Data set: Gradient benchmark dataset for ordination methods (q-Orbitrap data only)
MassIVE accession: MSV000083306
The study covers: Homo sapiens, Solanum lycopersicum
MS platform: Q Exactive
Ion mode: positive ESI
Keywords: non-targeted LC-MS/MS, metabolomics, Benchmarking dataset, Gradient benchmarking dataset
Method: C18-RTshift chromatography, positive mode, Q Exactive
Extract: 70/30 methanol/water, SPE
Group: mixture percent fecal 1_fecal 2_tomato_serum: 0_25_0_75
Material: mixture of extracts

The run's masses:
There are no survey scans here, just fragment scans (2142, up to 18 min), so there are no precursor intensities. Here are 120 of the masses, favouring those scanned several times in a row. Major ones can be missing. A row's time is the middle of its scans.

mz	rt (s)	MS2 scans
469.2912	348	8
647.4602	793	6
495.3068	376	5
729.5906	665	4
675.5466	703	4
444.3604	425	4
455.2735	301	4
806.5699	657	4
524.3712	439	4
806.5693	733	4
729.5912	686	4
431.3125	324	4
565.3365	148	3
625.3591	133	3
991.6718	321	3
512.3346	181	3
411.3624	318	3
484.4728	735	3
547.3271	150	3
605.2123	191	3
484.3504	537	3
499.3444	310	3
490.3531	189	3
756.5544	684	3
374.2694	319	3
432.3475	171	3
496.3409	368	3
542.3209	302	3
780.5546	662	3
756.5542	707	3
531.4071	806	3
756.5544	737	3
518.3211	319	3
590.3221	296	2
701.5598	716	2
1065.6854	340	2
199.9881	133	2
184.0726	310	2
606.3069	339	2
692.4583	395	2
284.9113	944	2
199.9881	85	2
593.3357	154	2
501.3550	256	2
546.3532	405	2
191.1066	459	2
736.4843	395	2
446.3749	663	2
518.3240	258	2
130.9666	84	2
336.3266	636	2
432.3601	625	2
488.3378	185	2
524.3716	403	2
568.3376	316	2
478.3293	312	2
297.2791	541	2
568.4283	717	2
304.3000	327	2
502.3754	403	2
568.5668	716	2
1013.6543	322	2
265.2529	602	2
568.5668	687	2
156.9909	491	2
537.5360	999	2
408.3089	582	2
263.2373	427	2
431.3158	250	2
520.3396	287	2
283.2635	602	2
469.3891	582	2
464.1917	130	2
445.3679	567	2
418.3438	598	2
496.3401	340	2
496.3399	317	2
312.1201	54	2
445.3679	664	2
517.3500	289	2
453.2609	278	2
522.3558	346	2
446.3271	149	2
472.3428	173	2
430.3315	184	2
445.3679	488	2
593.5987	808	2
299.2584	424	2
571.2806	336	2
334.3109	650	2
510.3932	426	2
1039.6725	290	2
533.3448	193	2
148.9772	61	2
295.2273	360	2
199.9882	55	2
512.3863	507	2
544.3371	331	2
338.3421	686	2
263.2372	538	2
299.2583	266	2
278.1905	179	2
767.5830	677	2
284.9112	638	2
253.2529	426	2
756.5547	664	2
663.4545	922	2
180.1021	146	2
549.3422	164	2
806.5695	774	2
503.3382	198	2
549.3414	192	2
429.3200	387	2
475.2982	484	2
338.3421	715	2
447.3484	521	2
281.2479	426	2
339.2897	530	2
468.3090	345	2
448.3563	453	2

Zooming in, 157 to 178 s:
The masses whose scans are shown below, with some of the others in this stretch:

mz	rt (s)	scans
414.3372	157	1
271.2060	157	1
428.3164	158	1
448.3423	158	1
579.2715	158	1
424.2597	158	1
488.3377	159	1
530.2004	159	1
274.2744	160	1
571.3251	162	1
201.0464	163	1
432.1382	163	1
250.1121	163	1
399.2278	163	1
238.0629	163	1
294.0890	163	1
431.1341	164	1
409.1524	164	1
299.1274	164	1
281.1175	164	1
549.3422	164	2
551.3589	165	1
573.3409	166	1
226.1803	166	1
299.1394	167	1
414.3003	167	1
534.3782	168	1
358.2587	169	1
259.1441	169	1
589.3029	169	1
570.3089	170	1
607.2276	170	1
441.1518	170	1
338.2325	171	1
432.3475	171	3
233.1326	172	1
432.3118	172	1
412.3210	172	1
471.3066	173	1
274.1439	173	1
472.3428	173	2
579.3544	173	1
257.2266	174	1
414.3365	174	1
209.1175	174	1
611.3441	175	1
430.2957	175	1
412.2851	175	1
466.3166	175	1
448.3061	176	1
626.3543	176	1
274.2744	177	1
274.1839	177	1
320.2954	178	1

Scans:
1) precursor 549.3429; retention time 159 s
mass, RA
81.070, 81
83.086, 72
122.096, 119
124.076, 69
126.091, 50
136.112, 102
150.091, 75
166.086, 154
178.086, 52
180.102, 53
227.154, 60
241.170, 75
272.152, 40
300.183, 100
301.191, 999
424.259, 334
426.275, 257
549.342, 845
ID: C32H45N4O4+; most likely C32H44N4O4 as [M+H]+. No structure assigned. Likely class: Tetrapyrroles and derivatives.
Annotated peaks:
81.070 = C6H9+
83.086 = C6H11+
122.096 = C8H12N+
124.076 = C7H10NO+
126.091 = C7H12NO+
136.112 = C9H14N+
150.091 = C9H12NO+
166.086 = C9H12NO2+
178.086 = C10H12NO2+
180.102 = C10H14NO2+
227.154 = C15H19N2+
241.170 = C16H21N2+
301.191 = C18H25N2O2+
424.259 = C25H34N3O3+
426.275 = C25H36N3O3+
549.342 = C32H45N4O4+ (precursor)

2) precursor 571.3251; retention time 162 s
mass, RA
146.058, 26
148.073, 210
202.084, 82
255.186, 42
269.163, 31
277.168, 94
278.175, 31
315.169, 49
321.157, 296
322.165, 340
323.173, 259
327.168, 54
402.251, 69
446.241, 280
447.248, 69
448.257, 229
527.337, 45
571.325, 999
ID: Elutes with scan 1, and together they fit one molecule, C32H44N4O4, as [M+H]+ there and [M+Na]+ here. That would make the ion C32H44N4NaO4+.
Annotated peaks:
146.058 = C7H9NNaO+
148.073 = C7H11NNaO+
202.084 = C10H13NNaO2+
255.186 = C17H23N2+
269.163 = C15H22N2NaO+
277.168 = C17H22N2Na+
278.175 = C16H24NO3+
315.169 = C16H24N2NaO3+
321.157 = C18H22N2NaO2+
322.165 = C18H23N2NaO2+•
323.173 = C18H24N2NaO2+
327.168 = C17H24N2NaO3+
402.251 = C24H33N3NaO+
446.241 = C25H33N3NaO3+
447.248 = C25H34N3NaO3+•
448.257 = C25H35N3NaO3+
527.337 = C31H44N4NaO2+ loss of CO2
571.325 = C32H44N4NaO4+ (precursor)

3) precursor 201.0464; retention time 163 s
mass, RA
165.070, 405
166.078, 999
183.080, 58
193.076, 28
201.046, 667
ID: Composition C13H10Cl+; not identified further. Likely class: Benzene and substituted derivatives.
Annotated peaks:
165.070 = C13H9+ loss of HCl
166.078 = C13H10+•
201.046 = C13H10Cl+ (precursor)

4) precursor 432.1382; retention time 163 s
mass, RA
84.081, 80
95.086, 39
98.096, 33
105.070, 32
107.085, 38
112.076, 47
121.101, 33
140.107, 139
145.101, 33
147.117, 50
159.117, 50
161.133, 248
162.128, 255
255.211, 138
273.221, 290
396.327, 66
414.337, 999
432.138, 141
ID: Small ions: 162.128 C11H16N+, 161.133 C12H17+, 159.117 C12H15+, 147.117 C11H15+, 140.107 C8H14NO+, 84.081 C5H10N+.

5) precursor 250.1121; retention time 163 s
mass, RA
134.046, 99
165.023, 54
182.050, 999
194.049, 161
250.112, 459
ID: C11H16N5S+; most likely C11H15N5S as [M+H]+. No structure assigned. Likely class: Imidazopyrimidines.
Chance of each structure for C11H15N5S [M+H]+:
N-(3-methylbut-2-enyl)-2-methylsulfanyl-7H-purin-6-amine, CSc1nc(NCC=C(C)C)c2[nH]cnc2n1, p=19%
not listed, p=81%
Annotated peaks:
134.046 = C5H4N5+
165.023 = C6H5N4S+ loss of C5H11N
182.050 = C6H8N5S+ loss of C5H8
194.049 = C7H8N5S+ loss of C4H8
250.112 = C11H16N5S+ (precursor)

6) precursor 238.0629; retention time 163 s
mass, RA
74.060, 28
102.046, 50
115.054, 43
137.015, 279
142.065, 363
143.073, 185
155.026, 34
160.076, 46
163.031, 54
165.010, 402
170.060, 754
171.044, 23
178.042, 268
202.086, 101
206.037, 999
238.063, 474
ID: C12H13ClNO2+; most likely C12H12ClNO2 as [M+H]+. No structure assigned.
Annotated peaks:
115.054 = C9H7+
137.015 = C8H6Cl+
142.065 = C10H8N+ loss of C2H5ClO2
143.073 = C10H9N+•
160.076 = C10H10NO+ loss of C2H3ClO
163.031 = C10H8Cl+ loss of C2H5NO2
165.010 = C9H6ClO+ loss of C3H7NO
170.060 = C11H8NO+
178.042 = C10H9ClN+ loss of C2H4O2
202.086 = C12H12NO2+ loss of HCl
206.037 = C11H9ClNO+ loss of CH4O
238.063 = C12H13ClNO2+ (precursor)

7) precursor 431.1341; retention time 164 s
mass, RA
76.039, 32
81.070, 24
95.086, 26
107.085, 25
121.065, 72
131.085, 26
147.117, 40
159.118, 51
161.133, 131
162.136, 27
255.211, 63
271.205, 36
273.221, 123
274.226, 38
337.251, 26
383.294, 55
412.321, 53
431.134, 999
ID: C20H25ClN2O5, seen as [M+Na]+; assigned to amlodipine, CCOC(=O)C1=C(COCCN)NC(C)=C(C(=O)OC)C1c1ccccc1Cl. Another ion of the same compound would help confirm this.
Annotated peaks:
76.039 = C2H6NO2+
81.070 = C6H9+
95.086 = C7H11+
107.085 = C8H11+
121.065 = C8H9O+
131.085 = C10H11+
147.117 = C11H15+
159.118 = C12H15+
161.133 = C12H17+
431.134 = C20H25ClN2NaO5+ (precursor)

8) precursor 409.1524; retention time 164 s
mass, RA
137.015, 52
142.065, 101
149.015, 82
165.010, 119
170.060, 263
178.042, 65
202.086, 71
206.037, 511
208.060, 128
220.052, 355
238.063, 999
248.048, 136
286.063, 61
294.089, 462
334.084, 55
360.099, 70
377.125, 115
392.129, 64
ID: Elutes with scan 7, and the two masses fit one molecule, C20H25ClN2O5, as [M+Na]+ there and [M+H]+ here. amlodipine, C20H25ClN2O5, [M+H]+, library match (level 2). SMILES CCOC(=O)C1=C(COCCN)NC(C)=C(C(=O)OC)C1c1ccccc1Cl A positional isomer or stereoisomer could give the same spectrum.
Annotated peaks:
137.015 = C8H6Cl+
142.065 = C10H8N+
149.015 = C9H6Cl+
165.010 = C9H6ClO+
170.060 = C11H8NO+
178.042 = C10H9ClN+
206.037 = C11H9ClNO+
208.060 = C10H10NO4+
220.052 = C12H11ClNO+
238.063 = C12H13ClNO2+
248.048 = C13H11ClNO2+
294.089 = C15H17ClNO3+
334.084 = C17H17ClNO4+ from *C1=C(C(=O)OCC)C(c2ccccc2Cl)C(C(=O)OC)=C(C)N1
360.099 = C19H19ClNO4+
377.125 = C19H22ClN2O4+ loss of CH4O

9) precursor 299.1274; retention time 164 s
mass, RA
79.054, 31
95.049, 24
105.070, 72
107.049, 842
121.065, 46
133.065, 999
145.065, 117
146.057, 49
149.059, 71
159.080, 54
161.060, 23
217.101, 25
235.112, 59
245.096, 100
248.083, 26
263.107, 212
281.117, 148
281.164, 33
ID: Neutral formula C18H18O4 ([M+H]+); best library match Enterolactone, SMILES O=C1OCC(Cc2cccc(O)c2)C1Cc1cccc(O)c1. No standard was run, so an isomer is possible.
Annotated peaks:
79.054 = C6H7+
105.070 = C8H9+
107.049 = C7H7O+ from *Cc1cccc(O)c1
121.065 = C8H9O+
133.065 = C9H9O+
145.065 = C10H9O+
149.059 = C9H9O2+
159.080 = C11H11O+
161.060 = C10H9O2+
217.101 = C17H13+
235.112 = C17H15O+ loss of CH2O2 + H2O
245.096 = C18H13O+ loss of 3 H2O
263.107 = C18H15O2+ loss of 2 H2O
281.117 = C18H17O3+ loss of H2O

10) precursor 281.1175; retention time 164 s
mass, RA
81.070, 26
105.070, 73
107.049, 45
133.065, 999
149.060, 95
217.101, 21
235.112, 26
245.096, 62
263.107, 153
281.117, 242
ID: Comes out with scan 9, and together they fit one molecule, C18H18O4, as [M+H]+ there and [M+H-H2O]+ here. So this ion is probably C18H17O3+.
Annotated peaks:
105.070 = C8H9+
107.049 = C7H7O+
133.065 = C9H9O+
149.060 = C9H9O2+
245.096 = C18H13O+ loss of 2 H2O
263.107 = C18H15O2+ loss of H2O
281.117 = C18H17O3+ (precursor)

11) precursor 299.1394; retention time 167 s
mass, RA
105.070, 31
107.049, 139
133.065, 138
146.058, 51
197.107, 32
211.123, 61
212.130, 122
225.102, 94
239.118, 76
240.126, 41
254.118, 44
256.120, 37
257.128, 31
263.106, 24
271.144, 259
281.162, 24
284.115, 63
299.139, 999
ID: Best ion formula, uncertain: C17H19N2O3+. This scan alone may not settle the call.
Annotated peaks:
105.070 = C8H9+
107.049 = C7H7O+
133.065 = C9H9O+
197.107 = C13H13N2+
211.123 = C14H15N2+ loss of C3H4O3
212.130 = C14H16N2+•
225.102 = C14H13N2O+ loss of C3H6O2
239.118 = C15H15N2O+ loss of C2H4O2
240.126 = C15H16N2O+•
254.118 = C16H16NO2+ loss of CH3NO
257.128 = C15H17N2O2+ loss of C2H2O
271.144 = C16H19N2O2+ loss of CO
284.115 = C16H16N2O3+•
299.139 = C17H19N2O3+ (precursor)

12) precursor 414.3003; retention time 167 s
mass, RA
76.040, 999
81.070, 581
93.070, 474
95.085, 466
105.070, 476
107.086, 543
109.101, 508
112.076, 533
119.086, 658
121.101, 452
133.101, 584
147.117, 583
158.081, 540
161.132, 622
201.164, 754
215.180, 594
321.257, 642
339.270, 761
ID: Composition C26H40NO3+; not identified further. Likely class: Steroids and steroid derivatives.
Annotated peaks:
76.040 = C2H6NO2+
81.070 = C6H9+
93.070 = C7H9+
95.085 = C7H11+
105.070 = C8H9+
107.086 = C8H11+
109.101 = C8H13+
112.076 = C6H10NO+
119.086 = C9H11+
121.101 = C9H13+
133.101 = C10H13+
147.117 = C11H15+
158.081 = C7H12NO3+
161.132 = C12H17+
201.164 = C15H21+
215.180 = C16H23+
321.257 = C24H33+ loss of C2H7NO3
339.270 = C24H35O+ loss of C2H5NO2

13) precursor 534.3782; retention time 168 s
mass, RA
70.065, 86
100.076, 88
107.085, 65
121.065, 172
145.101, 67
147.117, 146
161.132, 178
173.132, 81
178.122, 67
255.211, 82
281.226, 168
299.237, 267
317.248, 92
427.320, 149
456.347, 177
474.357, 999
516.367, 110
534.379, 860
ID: The ion is best explained as C31H52NO6+.
Annotated peaks:
70.065 = C4H8N+
100.076 = C5H10NO+
107.085 = C8H11+
121.065 = C8H9O+
145.101 = C11H13+
147.117 = C11H15+
161.132 = C12H17+
173.132 = C13H17+
178.122 = C11H16NO+
255.211 = C19H27+
281.226 = C21H29+
299.237 = C21H31O+
317.248 = C21H33O2+
427.320 = C28H43O3+
456.347 = C29H46NO3+ loss of C2H6O3
474.357 = C29H48NO4+ loss of C2H4O2
516.367 = C31H50NO5+ loss of H2O
534.379 = C31H52NO6+ (precursor)

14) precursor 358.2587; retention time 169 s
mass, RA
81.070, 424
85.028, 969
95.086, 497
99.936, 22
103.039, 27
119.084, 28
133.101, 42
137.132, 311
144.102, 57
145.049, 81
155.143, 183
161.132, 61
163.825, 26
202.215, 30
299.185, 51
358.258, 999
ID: CAR 12:1;O, C19H35NO5, [M+H]+; acylcarnitine by its class-specific fragments.
Annotated peaks:
81.070 = C6H9+
85.028 = C4H5O2+
95.086 = C7H11+
133.101 = C10H13+
137.132 = C10H17+
144.102 = C7H14NO2+
145.049 = C6H9O4+
155.143 = C10H19O+
161.132 = C12H17+
299.185 = C16H27O5+ loss of C3H9N
358.258 = C19H36NO5+ (precursor)

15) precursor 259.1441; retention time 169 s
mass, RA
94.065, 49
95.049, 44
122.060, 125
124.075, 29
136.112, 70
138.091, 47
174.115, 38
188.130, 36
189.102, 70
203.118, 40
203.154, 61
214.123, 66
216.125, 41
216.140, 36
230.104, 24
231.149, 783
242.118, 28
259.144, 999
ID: C15H19N2O2+; most likely C15H18N2O2 as [M+H]+. No structure assigned.
Chance of each structure for C15H18N2O2 [M+H]+:
CCC1=C(C)C(=O)NC1=Cc1[nH]c(C=O)c(C)c1C, p=33%
not listed, p=67%
Annotated peaks:
94.065 = C6H8N+
95.049 = C6H7O+
122.060 = C7H8NO+
136.112 = C9H14N+
138.091 = C8H12NO+
189.102 = C11H13N2O+ loss of C4H6O
203.118 = C12H15N2O+ loss of C3H4O
203.154 = C13H19N2+ loss of C2O2
214.123 = C14H16NO+ loss of CH3NO
231.149 = C14H19N2O+ loss of CO
259.144 = C15H19N2O2+ (precursor)

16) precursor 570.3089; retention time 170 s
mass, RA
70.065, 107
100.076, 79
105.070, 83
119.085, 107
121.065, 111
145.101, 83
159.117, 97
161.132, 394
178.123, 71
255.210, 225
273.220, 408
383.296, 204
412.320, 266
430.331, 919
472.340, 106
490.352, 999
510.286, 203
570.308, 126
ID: C29H48NO8S+; most likely C29H47NO8S as [M+H]+. No structure assigned. Likely class: Steroids and steroid derivatives.
Annotated peaks:
70.065 = C4H8N+
100.076 = C5H10NO+
105.070 = C8H9+
119.085 = C9H11+
121.065 = C8H9O+
145.101 = C11H13+
159.117 = C12H15+
161.132 = C12H17+
178.123 = C11H16NO+
255.210 = C19H27+
273.220 = C19H29O+
412.320 = C27H42NO2+
430.331 = C27H44NO3+
490.352 = C29H48NO5+ loss of SO3
570.308 = C29H48NO8S+ (precursor)

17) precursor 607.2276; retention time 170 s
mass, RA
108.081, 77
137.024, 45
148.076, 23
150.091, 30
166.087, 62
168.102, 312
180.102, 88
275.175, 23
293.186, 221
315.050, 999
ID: Small ions: 166.087 C9H12NO2+, 108.081 C7H10N+.

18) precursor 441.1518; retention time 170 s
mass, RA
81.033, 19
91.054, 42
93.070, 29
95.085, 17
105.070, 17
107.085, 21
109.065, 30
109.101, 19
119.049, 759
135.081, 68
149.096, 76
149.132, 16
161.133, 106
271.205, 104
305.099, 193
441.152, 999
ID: C22H26NaO8+; most likely C22H26O8 as [M+Na]+. No structure assigned. Likely class: Benzene and substituted derivatives.
Annotated peaks:
91.054 = C7H7+
119.049 = C8H7O+
135.081 = C9H11O+
149.096 = C10H13O+
161.133 = C12H17+
305.099 = C14H18NaO6+
441.152 = C22H26NaO8+ (precursor)

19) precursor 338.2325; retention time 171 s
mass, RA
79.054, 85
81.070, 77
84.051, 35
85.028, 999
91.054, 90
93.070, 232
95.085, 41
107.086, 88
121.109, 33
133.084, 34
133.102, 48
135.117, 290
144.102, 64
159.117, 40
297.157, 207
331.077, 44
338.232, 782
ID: Composition C19H32NO4+; not identified further.
Annotated peaks:
79.054 = C6H7+
81.070 = C6H9+
85.028 = C4H5O2+
91.054 = C7H7+
93.070 = C7H9+
95.085 = C7H11+
107.086 = C8H11+
133.102 = C10H13+
135.117 = C10H15+
144.102 = C7H14NO2+
338.232 = C19H32NO4+ (precursor)

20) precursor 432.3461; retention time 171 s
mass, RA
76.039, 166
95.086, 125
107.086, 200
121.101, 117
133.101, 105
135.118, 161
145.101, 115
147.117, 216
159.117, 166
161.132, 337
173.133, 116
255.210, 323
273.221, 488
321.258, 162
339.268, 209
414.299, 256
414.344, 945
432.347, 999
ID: C27H46NO3+; most likely C27H45NO3 as [M+H]+. No structure assigned. Likely class: Steroids and steroid derivatives.
Chance of each structure for C27H45NO3 [M+H]+:
CC1CNC2(OC3CC4C5CCC6CC(O)CCC6(C)C5CCC4(C)C3C2C)C(O)C1, p=10%
not listed, p=90%
Annotated peaks:
76.039 = C2H6NO2+
95.086 = C7H11+
107.086 = C8H11+
121.101 = C9H13+
133.101 = C10H13+
135.118 = C10H15+
145.101 = C11H13+
147.117 = C11H15+
159.117 = C12H15+
161.132 = C12H17+
173.133 = C13H17+
255.210 = C19H27+
273.221 = C19H29O+
321.258 = C24H33+
339.268 = C24H35O+
432.347 = C27H46NO3+ (precursor)

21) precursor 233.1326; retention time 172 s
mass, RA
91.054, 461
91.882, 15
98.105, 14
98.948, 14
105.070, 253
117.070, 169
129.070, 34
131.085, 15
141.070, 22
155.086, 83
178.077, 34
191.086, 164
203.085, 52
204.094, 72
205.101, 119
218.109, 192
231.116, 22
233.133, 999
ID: Composition C18H17+; not identified further.
Annotated peaks:
91.054 = C7H7+
105.070 = C8H9+
117.070 = C9H9+
129.070 = C10H9+
141.070 = C11H9+ loss of C7H8
155.086 = C12H11+ loss of C6H6
191.086 = C15H11+ loss of C3H6
203.085 = C16H11+ loss of C2H6
204.094 = C16H12+•
205.101 = C16H13+ loss of C2H4
218.109 = C17H14+•
233.133 = C18H17+ (precursor)

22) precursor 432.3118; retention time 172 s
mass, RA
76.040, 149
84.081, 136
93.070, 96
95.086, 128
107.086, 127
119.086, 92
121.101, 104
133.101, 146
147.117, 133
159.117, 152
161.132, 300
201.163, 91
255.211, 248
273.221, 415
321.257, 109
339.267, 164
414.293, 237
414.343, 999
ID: Best ion formula, uncertain: C26H42NO4+. Another ion of the same compound would help confirm this.
Annotated peaks:
76.040 = C2H6NO2+
84.081 = C5H10N+
93.070 = C7H9+
95.086 = C7H11+
107.086 = C8H11+
119.086 = C9H11+
121.101 = C9H13+
133.101 = C10H13+
147.117 = C11H15+
159.117 = C12H15+
161.132 = C12H17+
201.163 = C15H21+
255.211 = C19H27+
273.221 = C19H29O+
321.257 = C24H33+

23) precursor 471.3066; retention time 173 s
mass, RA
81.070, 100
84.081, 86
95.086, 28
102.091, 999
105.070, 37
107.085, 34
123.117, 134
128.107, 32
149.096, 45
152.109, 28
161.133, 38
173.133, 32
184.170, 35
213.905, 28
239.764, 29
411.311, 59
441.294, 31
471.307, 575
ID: Tentative formulas, best first: C24H43N2O7+, score 0.66. Assuming C24H43N2O7+: assigned product ions: 149.096 C10H13O+, 123.117 C9H15+, 102.091 C5H12NO+, 84.081 C5H10N+, 81.070 C6H9+.

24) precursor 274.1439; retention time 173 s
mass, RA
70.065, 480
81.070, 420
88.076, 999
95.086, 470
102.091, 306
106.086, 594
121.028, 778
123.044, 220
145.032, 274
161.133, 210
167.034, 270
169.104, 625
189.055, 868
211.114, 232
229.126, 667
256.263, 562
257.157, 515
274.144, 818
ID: Tentatively O=C(C=CC=Cc1ccc(O)c(O)c1)N1CCCCC1 (C16H19NO3, [M+H]+).
Chance of each structure for C16H19NO3 [M+H]+:
O=C(C=CC=Cc1ccc(O)c(O)c1)N1CCCCC1, p=62%
not listed, p=38%
Annotated peaks:
70.065 = C4H8N+
81.070 = C6H9+
88.076 = C4H10NO+
95.086 = C7H11+
102.091 = C5H12NO+
106.086 = C4H12NO2+
121.028 = C7H5O2+
123.044 = C7H7O2+
161.133 = C12H17+
189.055 = C11H9O3+ loss of C5H11N
274.144 = C16H20NO3+ (precursor)

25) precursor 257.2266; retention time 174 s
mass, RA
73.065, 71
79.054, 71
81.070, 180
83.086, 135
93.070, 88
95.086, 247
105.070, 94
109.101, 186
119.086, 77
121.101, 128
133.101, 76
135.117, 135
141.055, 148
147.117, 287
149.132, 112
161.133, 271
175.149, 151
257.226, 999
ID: Composition C19H29+; not identified further.
Chance of each structure:
Androstane-3,17-diol, CC12CCC3C(CCC4CC(O)CCC43C)C1CCC2O as [M+H-2H2O]+, p=8%
CC12CCCC1C1CC=C3CC(O)CCC3(C)C1CC2 as [M+H-H2O]+, p=8%
CC12CCCC=C1CCC1C2CCC2(C)C(O)CCC12 as [M+H-H2O]+, p=8%
not listed, p=76%
Annotated peaks:
79.054 = C6H7+
81.070 = C6H9+
83.086 = C6H11+
93.070 = C7H9+
95.086 = C7H11+
105.070 = C8H9+
109.101 = C8H13+
119.086 = C9H11+
121.101 = C9H13+
133.101 = C10H13+
135.117 = C10H15+
147.117 = C11H15+
149.132 = C11H17+
161.133 = C12H17+ loss of C7H12
175.149 = C13H19+ loss of C6H10
257.226 = C19H29+ (precursor)

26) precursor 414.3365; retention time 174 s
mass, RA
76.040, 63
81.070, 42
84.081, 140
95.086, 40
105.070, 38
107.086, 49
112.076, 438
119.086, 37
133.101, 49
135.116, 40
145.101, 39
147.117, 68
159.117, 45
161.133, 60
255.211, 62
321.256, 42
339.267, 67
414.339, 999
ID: Comes out with scan 20, and together they fit one molecule, C27H45NO3, as [M+H]+ there and [M+H-H2O]+ here. That would make the ion C27H44NO2+.
Chance of each structure for C27H43NO2 [M+H]+:
CC1C=CC2(NC1)OC1CC3C4CCC5CC(O)CCC5(C)C4CCC3(C)C1C2C (in silico), p=11%
CC1CNC2=C(C1)OC1CC3C4CCC5CC(O)CCC5(C)C4CCC3(C)C1C2C, p=6%
CC1CN=C(C(C)C2CCC3C4CCC5CC(O)CCC5(C)C4CCC23C)C(=O)C1, p=5%
not listed, p=78%
Annotated peaks:
76.040 = C2H6NO2+
81.070 = C6H9+
84.081 = C5H10N+
95.086 = C7H11+
105.070 = C8H9+
107.086 = C8H11+
112.076 = C6H10NO+
119.086 = C9H11+
133.101 = C10H13+
135.116 = C10H15+
145.101 = C11H13+
147.117 = C11H15+
159.117 = C12H15+
161.133 = C12H17+
255.211 = C19H27+
414.339 = C27H44NO2+ (precursor)

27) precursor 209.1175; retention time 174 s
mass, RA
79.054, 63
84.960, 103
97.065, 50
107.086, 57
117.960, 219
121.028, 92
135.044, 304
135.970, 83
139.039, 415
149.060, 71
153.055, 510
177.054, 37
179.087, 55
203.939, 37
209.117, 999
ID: Composition C12H17O3+; not identified further.
Annotated peaks:
79.054 = C6H7+
97.065 = C6H9O+
107.086 = C8H11+
121.028 = C7H5O2+ loss of C5H12O
135.044 = C8H7O2+ loss of C4H10O
139.039 = C7H7O3+ loss of C5H10
149.060 = C9H9O2+ loss of C3H8O
153.055 = C8H9O3+ loss of C4H8
209.117 = C12H17O3+ (precursor)

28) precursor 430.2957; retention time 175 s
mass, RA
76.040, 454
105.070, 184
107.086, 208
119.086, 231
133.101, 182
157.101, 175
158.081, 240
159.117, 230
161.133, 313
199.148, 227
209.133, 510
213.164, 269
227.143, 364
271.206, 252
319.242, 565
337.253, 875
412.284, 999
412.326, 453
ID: Composition C26H40NO4+; not identified further. Likely class: Steroids and steroid derivatives.
Annotated peaks:
76.040 = C2H6NO2+
105.070 = C8H9+
107.086 = C8H11+
119.086 = C9H11+
133.101 = C10H13+
157.101 = C12H13+
158.081 = C7H12NO3+
159.117 = C12H15+
161.133 = C12H17+
199.148 = C15H19+
209.133 = C16H17+
213.164 = C16H21+
227.143 = C16H19O+
271.206 = C19H27O+
319.242 = C24H31+
337.253 = C24H33O+ loss of C2H7NO3
412.284 = C26H38NO3+ loss of H2O

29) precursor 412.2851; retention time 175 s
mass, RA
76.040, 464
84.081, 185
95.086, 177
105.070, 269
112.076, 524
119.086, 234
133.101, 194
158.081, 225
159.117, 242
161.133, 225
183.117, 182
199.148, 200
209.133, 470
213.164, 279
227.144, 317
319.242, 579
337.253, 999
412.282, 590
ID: Composition C26H38NO3+; not identified further. Possibly formed in the source.
Annotated peaks:
76.040 = C2H6NO2+
84.081 = C5H10N+
95.086 = C7H11+
105.070 = C8H9+
112.076 = C6H10NO+
119.086 = C9H11+
133.101 = C10H13+
158.081 = C7H12NO3+
159.117 = C12H15+
161.133 = C12H17+
183.117 = C14H15+
199.148 = C15H19+
209.133 = C16H17+
213.164 = C16H21+
227.144 = C16H19O+
319.242 = C24H31+ loss of C2H7NO3
337.253 = C24H33O+ loss of C2H5NO2
412.282 = C26H38NO3+ (precursor)

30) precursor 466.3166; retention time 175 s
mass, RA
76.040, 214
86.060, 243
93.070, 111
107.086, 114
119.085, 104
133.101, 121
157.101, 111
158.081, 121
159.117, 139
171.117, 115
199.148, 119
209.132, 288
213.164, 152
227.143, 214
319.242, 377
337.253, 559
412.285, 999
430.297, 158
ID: Level 2: glycocholic acid | C26H43NO6 | [M+H]+ | CC(CCC(=O)NCC(=O)O)C1CCC2C3C(O)CC4CC(O)CCC4(C)C3CC(O)C12C A positional isomer or stereoisomer could give the same spectrum. (Lipids and lipid-like molecules / Steroids and steroid derivatives).
Annotated peaks:
76.040 = C2H6NO2+
93.070 = C7H9+
107.086 = C8H11+
119.085 = C9H11+
133.101 = C10H13+
157.101 = C12H13+
158.081 = C7H12NO3+ from *C(C)CCC(=O)NCC(=O)O
159.117 = C12H15+
171.117 = C13H15+
199.148 = C15H19+
209.132 = C16H17+
213.164 = C16H21+
227.143 = C16H19O+
319.242 = C24H31+
337.253 = C24H33O+
412.285 = C26H38NO3+ loss of 3 H2O

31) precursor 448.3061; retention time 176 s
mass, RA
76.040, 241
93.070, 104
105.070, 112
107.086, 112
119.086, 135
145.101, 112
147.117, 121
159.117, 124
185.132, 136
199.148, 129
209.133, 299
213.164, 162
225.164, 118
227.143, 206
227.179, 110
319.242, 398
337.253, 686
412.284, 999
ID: Elutes with scan 30, and the two masses fit one molecule, C26H43NO6, as [M+H]+ there and [M+H-H2O]+ here. glycocholic acid, C26H43NO6, [M+H-H2O]+, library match (level 2). SMILES CC(CCC(=O)NCC(=O)O)C1CCC2C3C(O)CC4CC(O)CCC4(C)C3CC(O)C12C. (Steroids and steroid derivatives).
Annotated peaks:
76.040 = C2H6NO2+
93.070 = C7H9+
105.070 = C8H9+
107.086 = C8H11+
119.086 = C9H11+
145.101 = C11H13+
147.117 = C11H15+
159.117 = C12H15+
185.132 = C14H17+
199.148 = C15H19+
209.133 = C16H17+
213.164 = C16H21+
225.164 = C17H21+
227.143 = C16H19O+
227.179 = C17H23+
319.242 = C24H31+
337.253 = C24H33O+
412.284 = C26H38NO3+ loss of 2 H2O

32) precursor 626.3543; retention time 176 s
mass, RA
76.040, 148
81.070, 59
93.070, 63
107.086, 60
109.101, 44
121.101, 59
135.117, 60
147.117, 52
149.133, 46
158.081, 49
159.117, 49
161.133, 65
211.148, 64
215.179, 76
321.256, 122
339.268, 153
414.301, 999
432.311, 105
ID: C32H52NO11+; most likely C32H51NO11 as [M+H]+. No structure assigned. Likely class: Steroids and steroid derivatives.
Chance of each structure for C32H51NO11 [M+H]+:
Glycochenodeoxycholic acid 3-glucuronide, CC(CCC(=O)NCC(=O)O)C1CCC2C3C(O)CC4CC(OC5OC(C(=O)O)C(O)C(O)C5O)CCC4(C)C3CCC12C, p=17%
CC(CCC(=O)NCC(=O)O)C1CCC2C3CCC4CC(OC5OC(C(=O)O)C(O)C(O)C5O)CCC4(C)C3CC(O)C12C (in silico), p=12%
not listed, p=71%
Annotated peaks:
76.040 = C2H6NO2+
81.070 = C6H9+
93.070 = C7H9+
107.086 = C8H11+
109.101 = C8H13+
121.101 = C9H13+
135.117 = C10H15+
147.117 = C11H15+
149.133 = C11H17+
158.081 = C7H12NO3+
159.117 = C12H15+
161.133 = C12H17+
211.148 = C16H19+
215.179 = C16H23+
339.268 = C24H35O+
414.301 = C26H40NO3+
432.311 = C26H42NO4+

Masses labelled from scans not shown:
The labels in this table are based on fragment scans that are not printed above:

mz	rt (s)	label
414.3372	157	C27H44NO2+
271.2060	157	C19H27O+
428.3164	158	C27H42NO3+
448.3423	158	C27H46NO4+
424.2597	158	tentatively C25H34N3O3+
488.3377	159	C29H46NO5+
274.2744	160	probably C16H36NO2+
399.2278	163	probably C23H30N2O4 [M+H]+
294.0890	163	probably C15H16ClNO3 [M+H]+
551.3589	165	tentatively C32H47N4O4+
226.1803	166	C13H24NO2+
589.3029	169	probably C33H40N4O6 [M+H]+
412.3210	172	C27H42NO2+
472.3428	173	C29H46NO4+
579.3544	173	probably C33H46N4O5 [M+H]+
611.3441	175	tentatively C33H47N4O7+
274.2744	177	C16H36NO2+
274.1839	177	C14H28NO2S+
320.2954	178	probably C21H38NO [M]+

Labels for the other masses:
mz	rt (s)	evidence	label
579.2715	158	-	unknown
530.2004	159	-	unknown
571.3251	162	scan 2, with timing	probably [M+Na]+ of the molecule that gives 549.3422 (C32H44N4O4)
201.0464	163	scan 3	C13H10Cl+
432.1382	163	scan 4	unknown
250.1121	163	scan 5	probably C11H15N5S [M+H]+
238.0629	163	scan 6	probably C12H12ClNO2 [M+H]+
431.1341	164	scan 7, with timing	probably [M+Na]+ of the molecule that gives 409.1524 (putatively amlodipine)
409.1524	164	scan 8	putatively amlodipine, C20H25ClN2O5 [M+H]+
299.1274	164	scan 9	putatively Enterolactone, C18H18O4 [M+H]+
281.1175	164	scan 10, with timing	probably [M+H-H2O]+ of the molecule that gives 299.1274 (putatively Enterolactone)
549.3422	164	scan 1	probably C32H44N4O4 [M+H]+
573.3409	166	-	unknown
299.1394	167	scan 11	tentatively C17H19N2O3+
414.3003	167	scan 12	C26H40NO3+
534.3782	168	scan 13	C31H52NO6+
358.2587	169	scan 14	CAR 12:1;O, C19H35NO5 [M+H]+
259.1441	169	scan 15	probably C15H18N2O2 [M+H]+
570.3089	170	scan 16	probably C29H47NO8S [M+H]+
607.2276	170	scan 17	unknown
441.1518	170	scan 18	probably C22H26O8 [M+Na]+
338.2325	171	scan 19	C19H32NO4+
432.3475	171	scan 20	probably C27H45NO3 [M+H]+
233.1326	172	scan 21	C18H17+
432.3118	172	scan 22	tentatively C26H42NO4+
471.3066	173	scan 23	unknown
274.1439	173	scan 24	tentatively O=C(C=CC=Cc1ccc(O)c(O)c1)N1CCCCC1, C16H19NO3 [M+H]+
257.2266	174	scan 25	C19H29+
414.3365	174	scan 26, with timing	probably [M+H-H2O]+ of the molecule that gives 432.3475 (C27H45NO3)
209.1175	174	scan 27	C12H17O3+
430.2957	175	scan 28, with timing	probably [M+H-2H2O]+ of the molecule that gives 466.3166 (putatively glycocholic acid)
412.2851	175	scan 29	C26H38NO3+
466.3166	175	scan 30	putatively glycocholic acid, C26H43NO6 [M+H]+
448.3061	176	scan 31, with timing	probably [M+H-H2O]+ of the molecule that gives 466.3166 (putatively glycocholic acid)
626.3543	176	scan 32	probably C32H51NO11 [M+H]+

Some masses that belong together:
- At 164 s, 2 masses probably come from one molecule, putatively amlodipine (C20H25ClN2O5): 409.1524 [M+H]+ and 431.1341 [M+Na]+.
- At 164 s, 2 masses probably come from one molecule, putatively Enterolactone (C18H18O4): 299.1274 [M+H]+ and 281.1175 [M+H-H2O]+.
- At 164 s, 2 masses probably come from one molecule, C32H44N4O4: 549.3422 [M+H]+ and 571.3251 [M+Na]+.
- At 171 s, 2 masses probably come from one molecule, C27H45NO3: 432.3475 [M+H]+ and 414.3365 [M+H-H2O]+.
- At 175 s, 3 masses probably come from one molecule, putatively glycocholic acid (C26H43NO6): 466.3166 [M+H]+, 448.3061 [M+H-H2O]+ and 430.2957 [M+H-2H2O]+.